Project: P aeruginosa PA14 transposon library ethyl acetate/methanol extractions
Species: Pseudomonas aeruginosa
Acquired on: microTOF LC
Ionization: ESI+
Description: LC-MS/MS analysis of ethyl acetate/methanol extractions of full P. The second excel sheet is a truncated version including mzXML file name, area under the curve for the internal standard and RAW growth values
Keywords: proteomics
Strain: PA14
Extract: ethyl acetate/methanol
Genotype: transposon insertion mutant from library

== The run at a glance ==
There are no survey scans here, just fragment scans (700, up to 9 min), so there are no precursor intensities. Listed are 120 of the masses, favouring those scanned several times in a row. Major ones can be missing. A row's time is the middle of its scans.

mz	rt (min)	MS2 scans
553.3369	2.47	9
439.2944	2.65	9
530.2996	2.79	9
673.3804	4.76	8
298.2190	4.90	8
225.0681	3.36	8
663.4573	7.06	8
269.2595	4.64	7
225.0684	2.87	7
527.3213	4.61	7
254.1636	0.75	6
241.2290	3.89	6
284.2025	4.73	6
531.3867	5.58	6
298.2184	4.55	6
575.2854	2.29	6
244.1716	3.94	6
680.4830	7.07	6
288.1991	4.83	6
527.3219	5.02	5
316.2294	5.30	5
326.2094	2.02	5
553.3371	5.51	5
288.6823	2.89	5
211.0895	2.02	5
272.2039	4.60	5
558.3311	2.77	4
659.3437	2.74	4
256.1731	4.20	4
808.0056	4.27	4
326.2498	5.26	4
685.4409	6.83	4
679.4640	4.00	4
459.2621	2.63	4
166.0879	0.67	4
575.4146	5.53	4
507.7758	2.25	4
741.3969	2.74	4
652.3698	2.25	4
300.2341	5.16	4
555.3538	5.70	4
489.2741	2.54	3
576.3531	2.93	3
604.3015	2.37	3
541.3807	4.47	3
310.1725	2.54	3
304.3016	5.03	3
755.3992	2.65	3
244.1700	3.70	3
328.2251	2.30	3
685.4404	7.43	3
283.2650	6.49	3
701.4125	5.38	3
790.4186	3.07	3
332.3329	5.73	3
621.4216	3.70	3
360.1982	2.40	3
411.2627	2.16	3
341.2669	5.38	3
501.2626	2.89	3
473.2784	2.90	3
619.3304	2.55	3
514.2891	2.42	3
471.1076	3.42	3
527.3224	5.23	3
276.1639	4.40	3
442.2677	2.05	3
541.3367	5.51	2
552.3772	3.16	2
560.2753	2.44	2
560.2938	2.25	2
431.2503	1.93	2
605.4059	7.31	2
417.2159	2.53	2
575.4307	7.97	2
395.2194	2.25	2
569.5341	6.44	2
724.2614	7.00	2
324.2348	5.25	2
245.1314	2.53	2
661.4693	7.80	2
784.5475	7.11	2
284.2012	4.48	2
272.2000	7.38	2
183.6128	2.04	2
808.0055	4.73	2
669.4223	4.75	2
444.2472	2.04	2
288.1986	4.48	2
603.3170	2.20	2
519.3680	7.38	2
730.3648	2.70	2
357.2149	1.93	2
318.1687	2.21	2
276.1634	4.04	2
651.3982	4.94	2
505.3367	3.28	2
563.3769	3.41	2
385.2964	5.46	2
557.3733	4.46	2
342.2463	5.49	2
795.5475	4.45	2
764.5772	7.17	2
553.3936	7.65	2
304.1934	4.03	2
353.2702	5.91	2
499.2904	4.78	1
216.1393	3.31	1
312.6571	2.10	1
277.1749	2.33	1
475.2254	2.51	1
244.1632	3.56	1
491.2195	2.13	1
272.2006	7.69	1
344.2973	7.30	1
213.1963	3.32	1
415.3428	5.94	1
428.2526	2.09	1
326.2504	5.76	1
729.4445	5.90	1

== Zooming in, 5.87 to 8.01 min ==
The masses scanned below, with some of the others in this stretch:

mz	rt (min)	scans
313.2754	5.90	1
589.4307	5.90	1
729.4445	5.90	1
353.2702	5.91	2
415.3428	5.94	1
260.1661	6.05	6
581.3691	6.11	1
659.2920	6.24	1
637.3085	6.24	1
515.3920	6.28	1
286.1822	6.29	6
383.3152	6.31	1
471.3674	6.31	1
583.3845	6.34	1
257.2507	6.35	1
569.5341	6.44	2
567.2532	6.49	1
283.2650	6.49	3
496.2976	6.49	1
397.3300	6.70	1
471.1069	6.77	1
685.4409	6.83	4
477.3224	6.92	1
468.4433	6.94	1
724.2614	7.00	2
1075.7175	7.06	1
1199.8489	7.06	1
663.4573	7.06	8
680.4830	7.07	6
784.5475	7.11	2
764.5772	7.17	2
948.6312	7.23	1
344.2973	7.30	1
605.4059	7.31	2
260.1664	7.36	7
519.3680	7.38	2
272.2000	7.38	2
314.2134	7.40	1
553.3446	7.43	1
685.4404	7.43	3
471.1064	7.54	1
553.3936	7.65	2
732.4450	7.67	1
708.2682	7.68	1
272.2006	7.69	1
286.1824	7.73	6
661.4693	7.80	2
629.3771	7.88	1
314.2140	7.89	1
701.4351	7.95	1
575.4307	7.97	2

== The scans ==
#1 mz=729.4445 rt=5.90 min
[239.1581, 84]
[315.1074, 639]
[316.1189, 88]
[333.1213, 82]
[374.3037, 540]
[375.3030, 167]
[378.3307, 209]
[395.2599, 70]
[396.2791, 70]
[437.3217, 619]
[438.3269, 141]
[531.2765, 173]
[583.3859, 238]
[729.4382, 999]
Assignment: Ion C36H66NaO13+, likely [M+Na]+ of C36H66O13; structure open. This scan alone may not settle the call.
Chance of each structure for C36H66O13 [M+Na]+:
0.35 CCCCCCCCCC(CC(=O)O)OC(=O)CC(CCCCCCCCC)OC1OC(C)C(O)C(O)C1OC1OC(C)C(O)C(O)C1O
0.65 none of these

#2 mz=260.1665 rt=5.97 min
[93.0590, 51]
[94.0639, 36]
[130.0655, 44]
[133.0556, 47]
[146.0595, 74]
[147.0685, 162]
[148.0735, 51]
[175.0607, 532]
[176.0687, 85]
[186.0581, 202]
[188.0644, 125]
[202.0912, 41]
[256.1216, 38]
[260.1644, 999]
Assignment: Ion C16H22NO2+, likely [M+H]+ of C16H21NO2; structure open.
Chance of each structure for C16H21NO2 [M+H]+:
0.36 2-heptyl-3-hydroxy-4(1H)-Quinolone, CCCCCCCc1nc2ccccc2c(O)c1O
0.64 none of these
Peaks:
m/z 94.0639 C6H8N+
m/z 130.0655 C9H8N+
m/z 146.0595 C9H8NO+
m/z 176.0687 C10H10NO2+
m/z 260.1644 precursor

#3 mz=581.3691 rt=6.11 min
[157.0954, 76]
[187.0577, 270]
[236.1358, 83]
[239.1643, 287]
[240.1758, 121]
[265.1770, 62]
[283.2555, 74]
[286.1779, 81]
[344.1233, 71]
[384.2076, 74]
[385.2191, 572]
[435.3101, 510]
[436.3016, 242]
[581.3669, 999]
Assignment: Ion C30H54NaO9+, likely [M+Na]+ of C30H54O9; structure open. Likely class: Fatty Acyls. This scan alone may not settle the call.
Chance of each structure for C30H54O9 [M+Na]+:
0.12 CCCCCCCC=CC(CC(=O)O)OC(=O)CC(CCCCCCCCC)OC1OC(C)C(O)C(O)C1O (in silico)
0.05 CCCCCCC=CCCCC(CC(=O)OC(CCCCCCC)CC(=O)O)OC1OC(C)C(O)C(O)C1O
0.83 none of these
Peaks:
m/z 187.0577 C6H12NaO5+
m/z 581.3669 precursor

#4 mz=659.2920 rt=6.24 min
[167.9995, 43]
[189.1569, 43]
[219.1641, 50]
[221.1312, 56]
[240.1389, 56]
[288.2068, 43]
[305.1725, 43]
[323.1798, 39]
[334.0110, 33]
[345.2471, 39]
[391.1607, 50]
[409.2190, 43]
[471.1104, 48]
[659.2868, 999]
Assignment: Ion formula probably C33H50NaO8P2+. Another ion of the same compound would help confirm this.
Peaks:
m/z 471.1104 C22H26NaO6P2+
m/z 659.2868 precursor

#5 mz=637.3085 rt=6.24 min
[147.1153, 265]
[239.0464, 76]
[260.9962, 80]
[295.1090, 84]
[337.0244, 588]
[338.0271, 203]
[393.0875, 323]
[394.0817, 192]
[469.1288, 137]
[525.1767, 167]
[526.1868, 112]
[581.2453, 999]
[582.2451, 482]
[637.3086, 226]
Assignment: Ion formula probably C23H46N6NaO13+. This scan alone may not settle the call.
Peaks:
m/z 394.0817 C9H17N5NaO11+
m/z 525.1767 C15H30N6NaO13+
m/z 581.2453 C19H38N6NaO13+
m/z 637.3086 precursor

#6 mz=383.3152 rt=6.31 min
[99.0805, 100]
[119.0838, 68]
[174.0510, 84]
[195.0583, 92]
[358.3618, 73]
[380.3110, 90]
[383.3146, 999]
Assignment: Ion formula probably C26H40NO+. What was isolated is the M+1 isotope of that ion.

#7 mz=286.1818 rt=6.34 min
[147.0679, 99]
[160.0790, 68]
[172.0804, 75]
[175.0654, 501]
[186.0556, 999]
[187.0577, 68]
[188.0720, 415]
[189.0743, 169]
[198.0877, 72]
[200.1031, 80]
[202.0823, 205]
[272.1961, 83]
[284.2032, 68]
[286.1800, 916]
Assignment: Probably not a sample metabolite as such: calcium adduct ion, CaC15H29NNa+.

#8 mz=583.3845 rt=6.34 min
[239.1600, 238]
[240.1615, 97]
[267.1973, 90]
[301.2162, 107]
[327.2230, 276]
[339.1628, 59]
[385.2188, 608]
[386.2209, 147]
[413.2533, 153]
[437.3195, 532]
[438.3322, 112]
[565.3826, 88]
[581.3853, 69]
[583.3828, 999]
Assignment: Ion C30H56NaO9+, likely [M+Na]+ of C30H56O9; structure open. Likely class: Fatty Acyls. This scan alone may not settle the call.
Chance of each structure for C30H56O9 [M+Na]+:
0.45 CCCCCCCCCC(CC(=O)O)OC(=O)CC(CCCCCCCCC)OC1OC(C)C(O)C(O)C1O
0.55 none of these
Peaks:
m/z 239.1600 C12H24NaO3+
m/z 267.1973 C16H27O3+
m/z 339.1628 C14H27O9+
m/z 437.3195 C24H46NaO5+
m/z 583.3828 precursor

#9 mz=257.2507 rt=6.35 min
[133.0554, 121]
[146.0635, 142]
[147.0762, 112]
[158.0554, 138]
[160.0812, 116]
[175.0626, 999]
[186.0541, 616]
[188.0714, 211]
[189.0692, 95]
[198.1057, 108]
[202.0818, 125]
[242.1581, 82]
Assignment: Ion formula probably C16H33O2+. This scan alone may not settle the call. Much of the strong signal is not assigned to this ion.

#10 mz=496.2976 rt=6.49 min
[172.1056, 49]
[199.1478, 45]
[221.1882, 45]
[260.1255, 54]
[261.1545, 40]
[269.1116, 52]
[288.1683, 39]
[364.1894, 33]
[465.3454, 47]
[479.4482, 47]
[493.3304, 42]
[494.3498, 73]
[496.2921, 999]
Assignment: Ion formula probably C28H44NNaO3P+. Another ion of the same compound would help confirm this.

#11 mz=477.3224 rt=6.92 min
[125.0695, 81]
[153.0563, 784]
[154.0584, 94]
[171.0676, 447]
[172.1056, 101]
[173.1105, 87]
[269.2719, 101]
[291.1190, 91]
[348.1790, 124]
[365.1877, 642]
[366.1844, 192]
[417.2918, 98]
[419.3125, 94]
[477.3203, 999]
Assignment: Ion formula probably C26H46NaO6+. This scan alone may not settle the call.

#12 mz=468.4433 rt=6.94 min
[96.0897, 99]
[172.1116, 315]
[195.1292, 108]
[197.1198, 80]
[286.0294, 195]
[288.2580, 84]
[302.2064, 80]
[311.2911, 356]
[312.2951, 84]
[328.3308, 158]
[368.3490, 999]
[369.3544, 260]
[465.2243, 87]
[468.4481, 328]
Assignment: [M+H]+ of C29H57NO3; a weak lead is CCCCCCCCCCCCCCCCCC(=O)OCCN1C(C)(C)CC(O)CC1(C)C or something close to it. Likely class: Fatty Acyls. This scan alone may not settle the call.
Peaks:
m/z 311.2911 C20H39O2+
m/z 368.3490 C23H46NO2+

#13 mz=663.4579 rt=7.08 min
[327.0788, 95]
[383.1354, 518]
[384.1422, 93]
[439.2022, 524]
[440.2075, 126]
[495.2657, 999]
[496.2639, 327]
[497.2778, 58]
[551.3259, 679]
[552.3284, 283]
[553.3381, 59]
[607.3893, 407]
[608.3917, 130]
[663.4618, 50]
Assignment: Ion formula probably C42H64O4P+. This scan alone may not settle the call.
Chance of each structure for C42H63O4P [M+H]+:
0.33 Tris(2,4-di-tert-butylphenyl)phosphate, CC(C)(C)c1ccc(OP(=O)(Oc2ccc(C(C)(C)C)cc2C(C)(C)C)Oc2ccc(C(C)(C)C)cc2C(C)(C)C)c(C(C)(C)C)c1
0.67 none of these
Peaks:
m/z 439.2022 C26H32O4P+
m/z 495.2657 C30H40O4P+
m/z 497.2778 C30H42O4P+
m/z 551.3259 C34H48O4P+
m/z 553.3381 C34H50O4P+
m/z 607.3893 C38H56O4P+

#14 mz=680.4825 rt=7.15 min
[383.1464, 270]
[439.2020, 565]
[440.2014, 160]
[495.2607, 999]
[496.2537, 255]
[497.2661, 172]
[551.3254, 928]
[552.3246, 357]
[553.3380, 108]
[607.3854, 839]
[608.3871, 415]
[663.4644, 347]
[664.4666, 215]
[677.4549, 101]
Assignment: Ion formula probably C42H67NO4P+. Likely class: Organic phosphoric acids and derivatives.
Peaks:
m/z 439.2020 C26H32O4P+
m/z 440.2014 C25H31NO4P+
m/z 495.2607 C30H40O4P+
m/z 551.3254 C34H48O4P+
m/z 552.3246 C33H47NO4P+
m/z 553.3380 C34H50O4P+
m/z 607.3854 C38H56O4P+

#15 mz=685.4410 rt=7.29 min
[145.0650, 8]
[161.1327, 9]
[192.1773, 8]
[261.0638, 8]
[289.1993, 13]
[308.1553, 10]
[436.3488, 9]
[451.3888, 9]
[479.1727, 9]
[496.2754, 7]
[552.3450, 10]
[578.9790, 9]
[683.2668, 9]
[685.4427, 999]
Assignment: Ion formula probably C42H63NaO4P+. Another ion of the same compound would help confirm this.

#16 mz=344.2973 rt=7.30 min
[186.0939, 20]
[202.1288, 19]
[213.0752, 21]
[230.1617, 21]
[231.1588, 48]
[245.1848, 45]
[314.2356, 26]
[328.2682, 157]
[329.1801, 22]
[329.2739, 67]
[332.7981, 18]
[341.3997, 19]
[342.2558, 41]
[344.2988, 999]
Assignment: Ion formula probably C23H38NO+. This scan alone may not settle the call.

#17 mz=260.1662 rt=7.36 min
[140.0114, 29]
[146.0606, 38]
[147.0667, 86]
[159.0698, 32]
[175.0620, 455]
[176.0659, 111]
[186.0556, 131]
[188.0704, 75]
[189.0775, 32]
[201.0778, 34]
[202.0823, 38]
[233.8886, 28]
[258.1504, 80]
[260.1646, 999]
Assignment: [M+H]+ of C16H21NO2; best candidate, uncertain: 2-heptyl-3-hydroxy-4(1H)-Quinolone, CCCCCCCc1nc2ccccc2c(O)c1O.
Chance of each structure for C16H21NO2 [M+H]+:
0.52 2-heptyl-3-hydroxy-4(1H)-Quinolone, CCCCCCCc1nc2ccccc2c(O)c1O
0.48 none of these
Peaks:
m/z 146.0606 C9H8NO+
m/z 188.0704 C11H10NO2+
m/z 260.1646 precursor

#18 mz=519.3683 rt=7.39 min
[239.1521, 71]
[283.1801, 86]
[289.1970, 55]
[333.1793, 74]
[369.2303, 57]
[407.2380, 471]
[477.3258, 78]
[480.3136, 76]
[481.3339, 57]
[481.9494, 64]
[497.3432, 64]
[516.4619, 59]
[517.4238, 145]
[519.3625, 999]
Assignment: Ion formula probably C29H52NaO6+. This scan alone may not settle the call.

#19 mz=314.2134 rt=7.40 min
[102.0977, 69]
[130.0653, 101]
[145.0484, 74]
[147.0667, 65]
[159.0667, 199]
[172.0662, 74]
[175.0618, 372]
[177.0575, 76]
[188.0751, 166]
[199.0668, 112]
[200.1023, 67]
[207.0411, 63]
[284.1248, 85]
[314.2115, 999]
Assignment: Ion formula probably C20H28NO2+.

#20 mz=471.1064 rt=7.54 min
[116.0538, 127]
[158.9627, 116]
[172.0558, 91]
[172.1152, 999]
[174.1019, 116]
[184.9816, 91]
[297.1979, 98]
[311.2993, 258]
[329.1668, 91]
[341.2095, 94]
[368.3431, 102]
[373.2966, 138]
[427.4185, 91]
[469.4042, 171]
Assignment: Ion formula probably C26H16N4NaO4+. Another ion of the same compound would help confirm this.

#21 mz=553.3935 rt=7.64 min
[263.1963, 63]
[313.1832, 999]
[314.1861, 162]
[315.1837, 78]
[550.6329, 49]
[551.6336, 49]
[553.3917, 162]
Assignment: Ion C30H58NaO5S+, likely [M+Na]+ of C30H58O5S; structure open.
Chance of each structure for C30H58O5S [M+Na]+:
0.37 Didodecyl 3,3'-sulphinylbispropionate, CCCCCCCCCCCCOC(=O)CC[S+]([O-])CCC(=O)OCCCCCCCCCCCC
0.63 none of these
Peaks:
m/z 263.1963 C15H28NaO2+
m/z 553.3917 precursor

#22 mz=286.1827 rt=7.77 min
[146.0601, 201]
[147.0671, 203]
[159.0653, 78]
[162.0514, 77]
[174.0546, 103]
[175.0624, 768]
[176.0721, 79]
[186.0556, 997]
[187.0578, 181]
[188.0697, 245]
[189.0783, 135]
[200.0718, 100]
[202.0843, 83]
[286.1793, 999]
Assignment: Probably not a sample metabolite as such: calcium adduct ion, CaC15H29NNa+.

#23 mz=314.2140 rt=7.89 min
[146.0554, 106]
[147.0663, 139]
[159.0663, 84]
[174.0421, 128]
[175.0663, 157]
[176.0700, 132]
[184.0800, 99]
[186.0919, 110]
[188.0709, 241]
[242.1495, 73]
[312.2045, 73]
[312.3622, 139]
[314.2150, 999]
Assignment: Ion formula probably C20H28NO2+.

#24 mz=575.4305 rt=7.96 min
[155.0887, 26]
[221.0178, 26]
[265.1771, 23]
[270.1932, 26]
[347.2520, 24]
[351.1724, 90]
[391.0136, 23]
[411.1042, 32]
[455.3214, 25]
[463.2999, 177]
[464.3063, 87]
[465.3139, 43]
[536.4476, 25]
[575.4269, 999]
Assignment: Ion C33H60NaO6+, likely [M+Na]+ of C33H60O6; structure open. This scan alone may not settle the call.
Chance of each structure for C33H60O6 [M+Na]+:
0.19 tris(2-ethylhexyl) cyclohexane-1,2,4-tricarboxylate, CCCCC(CC)COC(=O)C1CCC(C(=O)OCC(CC)CCCC)C(C(=O)OCC(CC)CCCC)C1
0.06 tris(2-ethylhexyl) cyclohexane-1,3,5-tricarboxylate, CCCCC(CC)COC(=O)C1CC(C(=O)OCC(CC)CCCC)CC(C(=O)OCC(CC)CCCC)C1
0.75 none of these
Peaks:
m/z 347.2520 C20H36NaO3+
m/z 463.2999 C25H44NaO6+
m/z 465.3139 C25H46NaO6+
m/z 575.4269 precursor

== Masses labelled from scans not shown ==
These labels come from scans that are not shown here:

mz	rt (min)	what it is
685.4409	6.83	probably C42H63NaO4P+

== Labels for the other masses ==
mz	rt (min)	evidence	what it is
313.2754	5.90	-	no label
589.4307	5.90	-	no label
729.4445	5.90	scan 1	probably C36H66O13 [M+Na]+
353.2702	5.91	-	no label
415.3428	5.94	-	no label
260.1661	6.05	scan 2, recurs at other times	probably C16H21NO2 [M+H]+ (perhaps background, or a peak's tail)
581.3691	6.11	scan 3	probably C30H54O9 [M+Na]+
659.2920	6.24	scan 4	tentatively C33H50NaO8P2+
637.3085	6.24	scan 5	tentatively C23H46N6NaO13+
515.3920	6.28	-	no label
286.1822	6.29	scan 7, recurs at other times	probably a calcium adduct ion (perhaps background, or a peak's tail)
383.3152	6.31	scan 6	perhaps an isotope peak of C26H40NO+
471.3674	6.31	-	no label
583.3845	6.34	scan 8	probably C30H56O9 [M+Na]+
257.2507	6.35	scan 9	tentatively C16H33O2+ (the spectrum may be mixed)
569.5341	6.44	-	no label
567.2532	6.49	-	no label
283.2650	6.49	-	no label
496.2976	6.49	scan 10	tentatively C28H44NNaO3P+
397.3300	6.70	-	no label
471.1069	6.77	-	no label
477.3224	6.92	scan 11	tentatively C26H46NaO6+
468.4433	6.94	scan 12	tentatively CCCCCCCCCCCCCCCCCC(=O)OCCN1C(C)(C)CC(O)CC1(C)C or an isomer, C29H57NO3 [M+H]+, usually a lab contaminant
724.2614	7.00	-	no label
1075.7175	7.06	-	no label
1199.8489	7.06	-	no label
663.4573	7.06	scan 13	tentatively C42H64O4P+
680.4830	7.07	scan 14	tentatively C42H67NO4P+
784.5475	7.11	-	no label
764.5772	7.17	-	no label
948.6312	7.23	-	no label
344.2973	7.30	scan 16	tentatively C23H38NO+
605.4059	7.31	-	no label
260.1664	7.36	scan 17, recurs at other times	tentatively 2-heptyl-3-hydroxy-4(1H)-Quinolone, C16H21NO2 [M+H]+ (perhaps background, or a peak's tail)
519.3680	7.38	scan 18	tentatively C29H52NaO6+
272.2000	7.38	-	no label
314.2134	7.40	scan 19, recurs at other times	tentatively C20H28NO2+ (perhaps background, or a peak's tail)
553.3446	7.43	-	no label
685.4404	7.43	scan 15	tentatively C42H63NaO4P+
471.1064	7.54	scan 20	tentatively C26H16N4NaO4+
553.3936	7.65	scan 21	probably C30H58O5S [M+Na]+
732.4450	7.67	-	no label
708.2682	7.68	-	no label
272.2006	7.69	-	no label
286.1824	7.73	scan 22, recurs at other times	probably a calcium adduct ion (perhaps background, or a peak's tail)
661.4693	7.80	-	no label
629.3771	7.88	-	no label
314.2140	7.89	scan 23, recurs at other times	tentatively C20H28NO2+ (perhaps background, or a peak's tail)
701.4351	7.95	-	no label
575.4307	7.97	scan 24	probably C33H60O6 [M+Na]+